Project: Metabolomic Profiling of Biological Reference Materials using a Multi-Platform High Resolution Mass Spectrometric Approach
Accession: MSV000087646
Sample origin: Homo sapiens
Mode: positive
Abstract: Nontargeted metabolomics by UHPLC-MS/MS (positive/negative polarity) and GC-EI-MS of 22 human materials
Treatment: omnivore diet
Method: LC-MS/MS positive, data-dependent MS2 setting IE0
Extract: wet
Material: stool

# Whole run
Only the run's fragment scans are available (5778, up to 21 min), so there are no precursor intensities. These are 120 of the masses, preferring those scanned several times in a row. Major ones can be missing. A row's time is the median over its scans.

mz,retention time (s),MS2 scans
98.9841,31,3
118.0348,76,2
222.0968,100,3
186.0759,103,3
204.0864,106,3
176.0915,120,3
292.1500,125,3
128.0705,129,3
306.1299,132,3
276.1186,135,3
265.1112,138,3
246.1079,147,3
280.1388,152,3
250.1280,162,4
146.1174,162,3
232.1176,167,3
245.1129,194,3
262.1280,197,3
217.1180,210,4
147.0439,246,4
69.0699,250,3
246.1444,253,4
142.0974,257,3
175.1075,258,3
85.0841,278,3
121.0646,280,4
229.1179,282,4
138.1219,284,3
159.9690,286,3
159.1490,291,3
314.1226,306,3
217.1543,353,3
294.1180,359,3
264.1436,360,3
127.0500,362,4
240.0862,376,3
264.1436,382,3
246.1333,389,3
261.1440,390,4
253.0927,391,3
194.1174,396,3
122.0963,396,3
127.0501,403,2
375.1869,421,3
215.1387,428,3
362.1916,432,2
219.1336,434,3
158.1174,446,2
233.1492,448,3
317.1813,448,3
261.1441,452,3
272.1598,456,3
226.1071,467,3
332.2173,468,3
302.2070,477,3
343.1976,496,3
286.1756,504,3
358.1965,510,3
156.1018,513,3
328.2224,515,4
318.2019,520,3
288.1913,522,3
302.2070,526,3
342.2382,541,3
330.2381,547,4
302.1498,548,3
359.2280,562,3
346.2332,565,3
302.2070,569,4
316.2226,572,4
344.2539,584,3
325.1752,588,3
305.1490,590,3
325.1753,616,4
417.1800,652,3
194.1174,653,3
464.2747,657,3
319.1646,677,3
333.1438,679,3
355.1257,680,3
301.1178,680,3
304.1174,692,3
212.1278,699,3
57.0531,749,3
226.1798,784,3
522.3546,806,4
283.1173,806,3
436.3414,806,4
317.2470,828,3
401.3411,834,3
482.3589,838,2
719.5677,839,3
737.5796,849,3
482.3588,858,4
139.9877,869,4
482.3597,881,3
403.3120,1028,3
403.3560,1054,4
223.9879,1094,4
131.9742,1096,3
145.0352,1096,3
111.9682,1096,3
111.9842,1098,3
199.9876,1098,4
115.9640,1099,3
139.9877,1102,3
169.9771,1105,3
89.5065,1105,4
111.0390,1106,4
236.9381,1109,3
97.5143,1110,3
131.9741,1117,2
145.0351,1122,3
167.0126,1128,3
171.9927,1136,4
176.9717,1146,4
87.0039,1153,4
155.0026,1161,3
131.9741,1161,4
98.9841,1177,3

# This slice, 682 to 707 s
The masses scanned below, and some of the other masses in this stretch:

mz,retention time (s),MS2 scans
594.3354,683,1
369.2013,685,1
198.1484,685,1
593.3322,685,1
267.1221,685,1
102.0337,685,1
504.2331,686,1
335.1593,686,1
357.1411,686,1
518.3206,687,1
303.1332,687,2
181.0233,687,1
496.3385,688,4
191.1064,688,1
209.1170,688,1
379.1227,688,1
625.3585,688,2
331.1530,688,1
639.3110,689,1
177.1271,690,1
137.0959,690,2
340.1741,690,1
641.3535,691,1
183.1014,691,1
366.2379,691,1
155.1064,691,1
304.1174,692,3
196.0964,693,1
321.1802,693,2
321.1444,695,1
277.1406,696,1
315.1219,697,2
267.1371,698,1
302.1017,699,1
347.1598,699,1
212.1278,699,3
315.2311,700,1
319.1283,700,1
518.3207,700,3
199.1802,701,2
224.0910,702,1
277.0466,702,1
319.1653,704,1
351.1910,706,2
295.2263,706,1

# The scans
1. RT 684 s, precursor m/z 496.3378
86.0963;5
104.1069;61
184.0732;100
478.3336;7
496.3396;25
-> Lipid: LPC 16:0 (C24H50NO7P, [M+H]+).
Annotated peaks: 496.3396: C24H51NO7P+ precursor; 184.0732: C5H15NO4P+; 104.1069: C5H14NO+; 86.0963: C5H12N+

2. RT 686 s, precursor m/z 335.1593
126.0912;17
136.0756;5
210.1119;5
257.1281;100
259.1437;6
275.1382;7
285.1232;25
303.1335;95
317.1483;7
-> Ion C17H23N2O5+, likely [M+H]+ of C17H22N2O5; structure open. Confidence 0.93.
Annotated peaks: 317.1483: C17H21N2O4+ loss of H2O; 303.1335: C16H19N2O4+ loss of CH4O; 285.1232: C16H17N2O3+; 275.1382: C15H19N2O3+ loss of C2H4O2; 259.1437: C15H19N2O2+ loss of C2H4O3; 257.1281: C15H17N2O2+ loss of C2H6O3; 210.1119: C11H16NO3+; 136.0756: C8H10NO+; 126.0912: C7H12NO+

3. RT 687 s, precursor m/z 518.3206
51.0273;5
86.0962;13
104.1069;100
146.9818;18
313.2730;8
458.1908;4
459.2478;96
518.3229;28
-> C24H50NO7P, seen as [M+Na]+: LPC 16:0.
Annotated peaks: 518.3229: C24H50NNaO7P+ precursor; 459.2478: C21H41NaO7P+ loss of C3H9N; 313.2730: C19H37O3+; 146.9818: C2H5NaO4P+; 104.1069: C5H14NO+; 86.0962: C5H12N+

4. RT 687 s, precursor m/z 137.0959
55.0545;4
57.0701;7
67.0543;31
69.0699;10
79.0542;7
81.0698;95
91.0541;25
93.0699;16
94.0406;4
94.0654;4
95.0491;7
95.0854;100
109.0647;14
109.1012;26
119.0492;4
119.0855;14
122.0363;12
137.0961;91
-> Ion formula C9H13O+; adduct and structure open. Confidence 1.00.
Candidates for C9H14O2 [M+H-H2O]+, with the chance of each: Levodione, CC1CC(=O)CC(C)(C)C1=O: 5%; 6-hydroxy-4,4,6-trimethylcyclohex-2-en-1-one, CC1(C)C=CC(=O)C(C)(O)C1: 5%; not listed: 90%
Annotated peaks: 137.0961: C9H13O+ precursor; 119.0855: C9H11+ loss of H2O; 109.1012: C8H13+ loss of CO; 109.0647: C7H9O+ loss of C2H4; 95.0854: C7H11+ loss of C2H2O; 95.0491: C6H7O+ loss of C3H6; 93.0699: C7H9+ loss of C2H4O; 91.0541: C7H7+ loss of C2H6O; 81.0698: C6H9+ loss of C3H4O; 79.0542: C6H7+ loss of C3H6O; 69.0699: C5H9+ loss of C4H4O; 67.0543: C5H7+ loss of C4H6O; 57.0701: C4H9+ loss of C5H4O; 55.0545: C4H7+ loss of C5H6O

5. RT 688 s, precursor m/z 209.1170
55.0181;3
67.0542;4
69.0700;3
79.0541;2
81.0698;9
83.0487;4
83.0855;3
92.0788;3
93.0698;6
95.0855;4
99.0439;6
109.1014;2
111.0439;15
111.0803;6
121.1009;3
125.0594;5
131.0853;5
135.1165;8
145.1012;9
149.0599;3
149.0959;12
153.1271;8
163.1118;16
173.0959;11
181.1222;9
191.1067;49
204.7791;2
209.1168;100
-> Ion formula C12H17O3+; adduct and structure open. Confidence 1.00.
Annotated peaks: 209.1168: C12H17O3+ precursor; 191.1067: C12H15O2+ loss of H2O; 181.1222: C11H17O2+ loss of CO; 173.0959: C12H13O+ loss of 2 H2O; 163.1118: C11H15O+ loss of CH2O2; 153.1271: C10H17O+ loss of C2O2; 149.0959: C10H13O+ loss of C2H4O2; 149.0599: C9H9O2+ loss of C3H8O; 145.1012: C11H13+ loss of CH2O2 + H2O; 135.1165: C10H15+ loss of C2H2O3; 131.0853: C10H11+ loss of C2H6O3; 125.0594: C7H9O2+ loss of C5H8O; 121.1009: C9H13+ loss of C3H4O3; 111.0803: C7H11O+ loss of C5H6O2; 111.0439: C6H7O2+ loss of C6H10O; 109.1014: C8H13+; 99.0439: C5H7O2+; 95.0855: C7H11+; 93.0698: C7H9+; 83.0855: C6H11+; 83.0487: C5H7O+; 81.0698: C6H9+; 79.0541: C6H7+; 69.0700: C5H9+; 67.0542: C5H7+; 55.0181: C3H3O+

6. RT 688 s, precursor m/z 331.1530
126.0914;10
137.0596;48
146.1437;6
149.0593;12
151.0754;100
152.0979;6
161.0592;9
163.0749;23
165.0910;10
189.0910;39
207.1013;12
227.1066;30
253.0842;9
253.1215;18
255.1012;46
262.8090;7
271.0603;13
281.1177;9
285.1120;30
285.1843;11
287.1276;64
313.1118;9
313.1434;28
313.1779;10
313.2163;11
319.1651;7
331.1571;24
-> Ion C19H23O5+, likely [M+H]+ of C19H22O5; structure open. Confidence 0.83.
Annotated peaks: 331.1571: C19H23O5+ precursor; 313.1434: C19H21O4+ loss of H2O; 287.1276: C17H19O4+ loss of C2H4O; 285.1120: C17H17O4+ loss of C2H6O; 281.1177: C18H17O3+; 255.1012: C16H15O3+ loss of C3H8O2; 253.1215: C17H17O2+ loss of C2H6O3; 227.1066: C15H15O2+; 207.1013: C12H15O3+; 189.0910: C12H13O2+; 165.0910: C10H13O2+; 163.0749: C10H11O2+; 161.0592: C10H9O2+; 151.0754: C9H11O2+; 149.0593: C9H9O2+; 137.0596: C8H9O2+

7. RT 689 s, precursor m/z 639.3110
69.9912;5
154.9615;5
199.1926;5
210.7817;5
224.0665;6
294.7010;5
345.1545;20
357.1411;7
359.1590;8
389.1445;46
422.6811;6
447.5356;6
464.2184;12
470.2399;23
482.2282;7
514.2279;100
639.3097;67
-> Tentative formulas, best first: C31H47N2O12+ 0.16.

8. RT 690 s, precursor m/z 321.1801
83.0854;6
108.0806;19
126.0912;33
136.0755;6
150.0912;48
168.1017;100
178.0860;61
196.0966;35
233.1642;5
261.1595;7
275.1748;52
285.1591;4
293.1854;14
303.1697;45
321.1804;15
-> Ion formula C17H25N2O4+; adduct and structure open. Confidence 1.00.
Annotated peaks: 321.1804: C17H25N2O4+ precursor; 303.1697: C17H23N2O3+ loss of H2O; 293.1854: C16H25N2O3+ loss of CO; 285.1591: C17H21N2O2+ loss of 2 H2O; 275.1748: C16H23N2O2+ loss of CH2O2; 261.1595: C15H21N2O2+ loss of C2H4O2; 233.1642: C14H21N2O+ loss of C3H4O3; 196.0966: C10H14NO3+; 178.0860: C10H12NO2+; 168.1017: C9H14NO2+; 150.0912: C9H12NO+; 136.0755: C8H10NO+; 126.0912: C7H12NO+; 108.0806: C7H10N+; 83.0854: C6H11+

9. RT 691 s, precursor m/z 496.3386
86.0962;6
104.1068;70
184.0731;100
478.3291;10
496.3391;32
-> lysophosphatidylcholine; LPC 16:0; C24H50NO7P; [M+H]+. The spectrum gives chain length, not branching or attachment site.
Annotated peaks: 496.3391: C24H51NO7P+ precursor; 478.3291: C24H49NO6P+ loss of H2O; 184.0731: C5H15NO4P+; 104.1068: C5H14NO+; 86.0962: C5H12N+

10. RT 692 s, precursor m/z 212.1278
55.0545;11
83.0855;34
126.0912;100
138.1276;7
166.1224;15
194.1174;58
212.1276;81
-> Ion C11H18NO3+, likely [M+H]+ of C11H17NO3; structure open. Confidence 0.85.
Annotated peaks: 212.1276: C11H18NO3+ precursor; 194.1174: C11H16NO2+ loss of H2O; 166.1224: C10H16NO+ loss of CH2O2; 138.1276: C9H16N+ loss of C2H2O3; 126.0912: C7H12NO+ loss of C4H6O2; 83.0855: C6H11+; 55.0545: C4H7+

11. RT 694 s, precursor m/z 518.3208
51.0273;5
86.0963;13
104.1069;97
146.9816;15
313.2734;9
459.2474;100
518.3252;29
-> LPC 16:0, C24H50NO7P, [M+Na]+ (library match).
Annotated peaks: 518.3252: C24H50NNaO7P+ precursor; 459.2474: C21H41NaO7P+ loss of C3H9N; 313.2734: C19H37O3+; 146.9816: C2H5NaO4P+; 104.1069: C5H14NO+; 86.0963: C5H12N+

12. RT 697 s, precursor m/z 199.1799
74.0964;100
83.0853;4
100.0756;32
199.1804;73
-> Ion C11H23N2O+, likely [M+H]+ of C11H22N2O; structure open. Confidence 0.95.
Candidates for C11H22N2O [M+H]+, with the chance of each: 3-cyclohexyl-1,1-diethylurea, CCN(CC)C(=O)NC1CCCCC1: 20%; not listed: 80%
Annotated peaks: 199.1804: C11H23N2O+ precursor; 100.0756: C5H10NO+ loss of C6H13N; 83.0853: C6H11+; 74.0964: C4H12N+

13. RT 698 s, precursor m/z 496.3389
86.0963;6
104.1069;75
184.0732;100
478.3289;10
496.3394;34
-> Lipid: LPC 16:0 (C24H50NO7P, [M+H]+).
Annotated peaks: 496.3394: C24H51NO7P+ precursor; 478.3289: C24H49NO6P+ loss of H2O; 184.0732: C5H15NO4P+; 104.1069: C5H14NO+; 86.0963: C5H12N+

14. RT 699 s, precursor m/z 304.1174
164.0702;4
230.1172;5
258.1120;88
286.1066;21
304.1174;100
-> Ion formula C16H18NO5+; adduct and structure open. Confidence 1.00.
Annotated peaks: 304.1174: C16H18NO5+ precursor; 286.1066: C16H16NO4+ loss of H2O; 258.1120: C15H16NO3+ loss of CH2O2; 230.1172: C14H16NO2+ loss of C2H2O3; 164.0702: C9H10NO2+

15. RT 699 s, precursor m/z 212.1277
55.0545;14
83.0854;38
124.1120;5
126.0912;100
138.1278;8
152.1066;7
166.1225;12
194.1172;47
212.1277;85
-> Ion C11H18NO3+, likely [M+H]+ of C11H17NO3; structure open. Confidence 0.85.
Annotated peaks: 212.1277: C11H18NO3+ precursor; 194.1172: C11H16NO2+ loss of H2O; 166.1225: C10H16NO+ loss of CH2O2; 152.1066: C9H14NO+ loss of C2H4O2; 138.1278: C9H16N+ loss of C2H2O3; 126.0912: C7H12NO+ loss of C4H6O2; 124.1120: C8H14N+ loss of C3H4O3; 83.0854: C6H11+; 55.0545: C4H7+

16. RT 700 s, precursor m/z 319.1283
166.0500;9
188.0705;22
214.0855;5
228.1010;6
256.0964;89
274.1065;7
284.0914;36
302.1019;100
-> Ion formula C16H19N2O5+; adduct and structure open. Confidence 0.98.
Annotated peaks: 302.1019: C16H16NO5+ loss of NH3; 284.0914: C16H14NO4+ loss of H2O + NH3; 274.1065: C15H16NO4+ loss of CH3NO; 256.0964: C15H14NO3+ loss of CH5NO2; 228.1010: C14H14NO2+ loss of C2H5NO3; 214.0855: C13H12NO2+; 188.0705: C11H10NO2+; 166.0500: C8H8NO3+

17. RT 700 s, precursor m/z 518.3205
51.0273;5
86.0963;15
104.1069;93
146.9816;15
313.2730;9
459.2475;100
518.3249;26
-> C24H50NO7P, seen as [M+Na]+: LPC 16:0.
Annotated peaks: 518.3249: C24H50NNaO7P+ precursor; 459.2475: C21H41NaO7P+ loss of C3H9N; 313.2730: C19H37O3+; 146.9816: C2H5NaO4P+; 104.1069: C5H14NO+; 86.0963: C5H12N+

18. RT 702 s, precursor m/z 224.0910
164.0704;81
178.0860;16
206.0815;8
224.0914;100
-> Ion formula C11H14NO4+; adduct and structure open. Confidence 0.99.
Annotated peaks: 224.0914: C11H14NO4+ precursor; 206.0815: C11H12NO3+ loss of H2O; 178.0860: C10H12NO2+ loss of CH2O2; 164.0704: C9H10NO2+ loss of C2H4O2

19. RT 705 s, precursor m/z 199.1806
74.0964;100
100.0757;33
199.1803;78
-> Ion C11H23N2O+, likely [M+H]+ of C11H22N2O; structure open. Confidence 0.95.
Candidates for C11H22N2O [M+H]+, with the chance of each: 3-cyclohexyl-1,1-diethylurea, CCN(CC)C(=O)NC1CCCCC1: 20%; not listed: 80%
Annotated peaks: 199.1803: C11H23N2O+ precursor; 100.0757: C5H10NO+ loss of C6H13N; 74.0964: C4H12N+

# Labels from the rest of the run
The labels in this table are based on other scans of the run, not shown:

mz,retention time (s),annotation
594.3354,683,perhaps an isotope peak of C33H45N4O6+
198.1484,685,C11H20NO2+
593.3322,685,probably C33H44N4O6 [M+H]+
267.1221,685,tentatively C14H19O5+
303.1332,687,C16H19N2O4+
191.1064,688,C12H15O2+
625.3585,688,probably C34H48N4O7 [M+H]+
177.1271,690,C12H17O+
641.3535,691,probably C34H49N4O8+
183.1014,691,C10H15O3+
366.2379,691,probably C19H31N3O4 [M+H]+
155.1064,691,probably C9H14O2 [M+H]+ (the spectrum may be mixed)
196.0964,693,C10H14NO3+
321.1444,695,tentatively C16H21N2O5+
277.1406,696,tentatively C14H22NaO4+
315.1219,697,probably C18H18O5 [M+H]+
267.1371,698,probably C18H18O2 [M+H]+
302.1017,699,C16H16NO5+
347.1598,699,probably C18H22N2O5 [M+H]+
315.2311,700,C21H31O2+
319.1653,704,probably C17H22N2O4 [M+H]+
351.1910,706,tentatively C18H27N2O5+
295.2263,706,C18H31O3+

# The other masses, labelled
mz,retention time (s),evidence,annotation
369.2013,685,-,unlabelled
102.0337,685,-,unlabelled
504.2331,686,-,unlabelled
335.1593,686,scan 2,probably C17H22N2O5 [M+H]+
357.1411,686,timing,probably [M+Na]+ of the molecule that gives 335.1593 (C17H22N2O5)
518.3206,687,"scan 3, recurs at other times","putatively LPC 16:0, C24H50NO7P [M+Na]+ (perhaps background, or a peak's tail)"
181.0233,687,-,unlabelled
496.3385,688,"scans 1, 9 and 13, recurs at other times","LPC 16:0, C24H50NO7P [M+H]+ (perhaps background, or a peak's tail)"
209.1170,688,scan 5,C12H17O3+
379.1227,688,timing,probably [M+2Na-H]+ of the molecule that gives 335.1593 (C17H22N2O5)
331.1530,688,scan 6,probably C19H22O5 [M+H]+
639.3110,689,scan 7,unlabelled
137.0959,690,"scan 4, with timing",probably [M+H-H2O]+ of the molecule that gives 155.1064 (C9H14O2)
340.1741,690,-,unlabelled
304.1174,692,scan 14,C16H18NO5+
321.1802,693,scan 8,C17H25N2O4+
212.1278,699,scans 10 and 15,probably C11H17NO3 [M+H]+
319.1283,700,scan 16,C16H19N2O5+
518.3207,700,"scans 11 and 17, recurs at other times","putatively LPC 16:0, C24H50NO7P [M+Na]+ (perhaps background, or a peak's tail)"
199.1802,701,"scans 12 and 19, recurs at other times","probably C11H22N2O [M+H]+ (perhaps background, or a peak's tail)"
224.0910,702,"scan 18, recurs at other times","C11H14NO4+ (perhaps background, or a peak's tail)"
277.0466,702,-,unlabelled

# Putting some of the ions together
- At 686 s, 3 masses probably come from one molecule, C17H22N2O5: 335.1593 [M+H]+, 357.1411 [M+Na]+ and 379.1227 [M+2Na-H]+.
- At 691 s, 2 masses probably come from one molecule, C9H14O2: 155.1064 [M+H]+ and 137.0959 [M+H-H2O]+.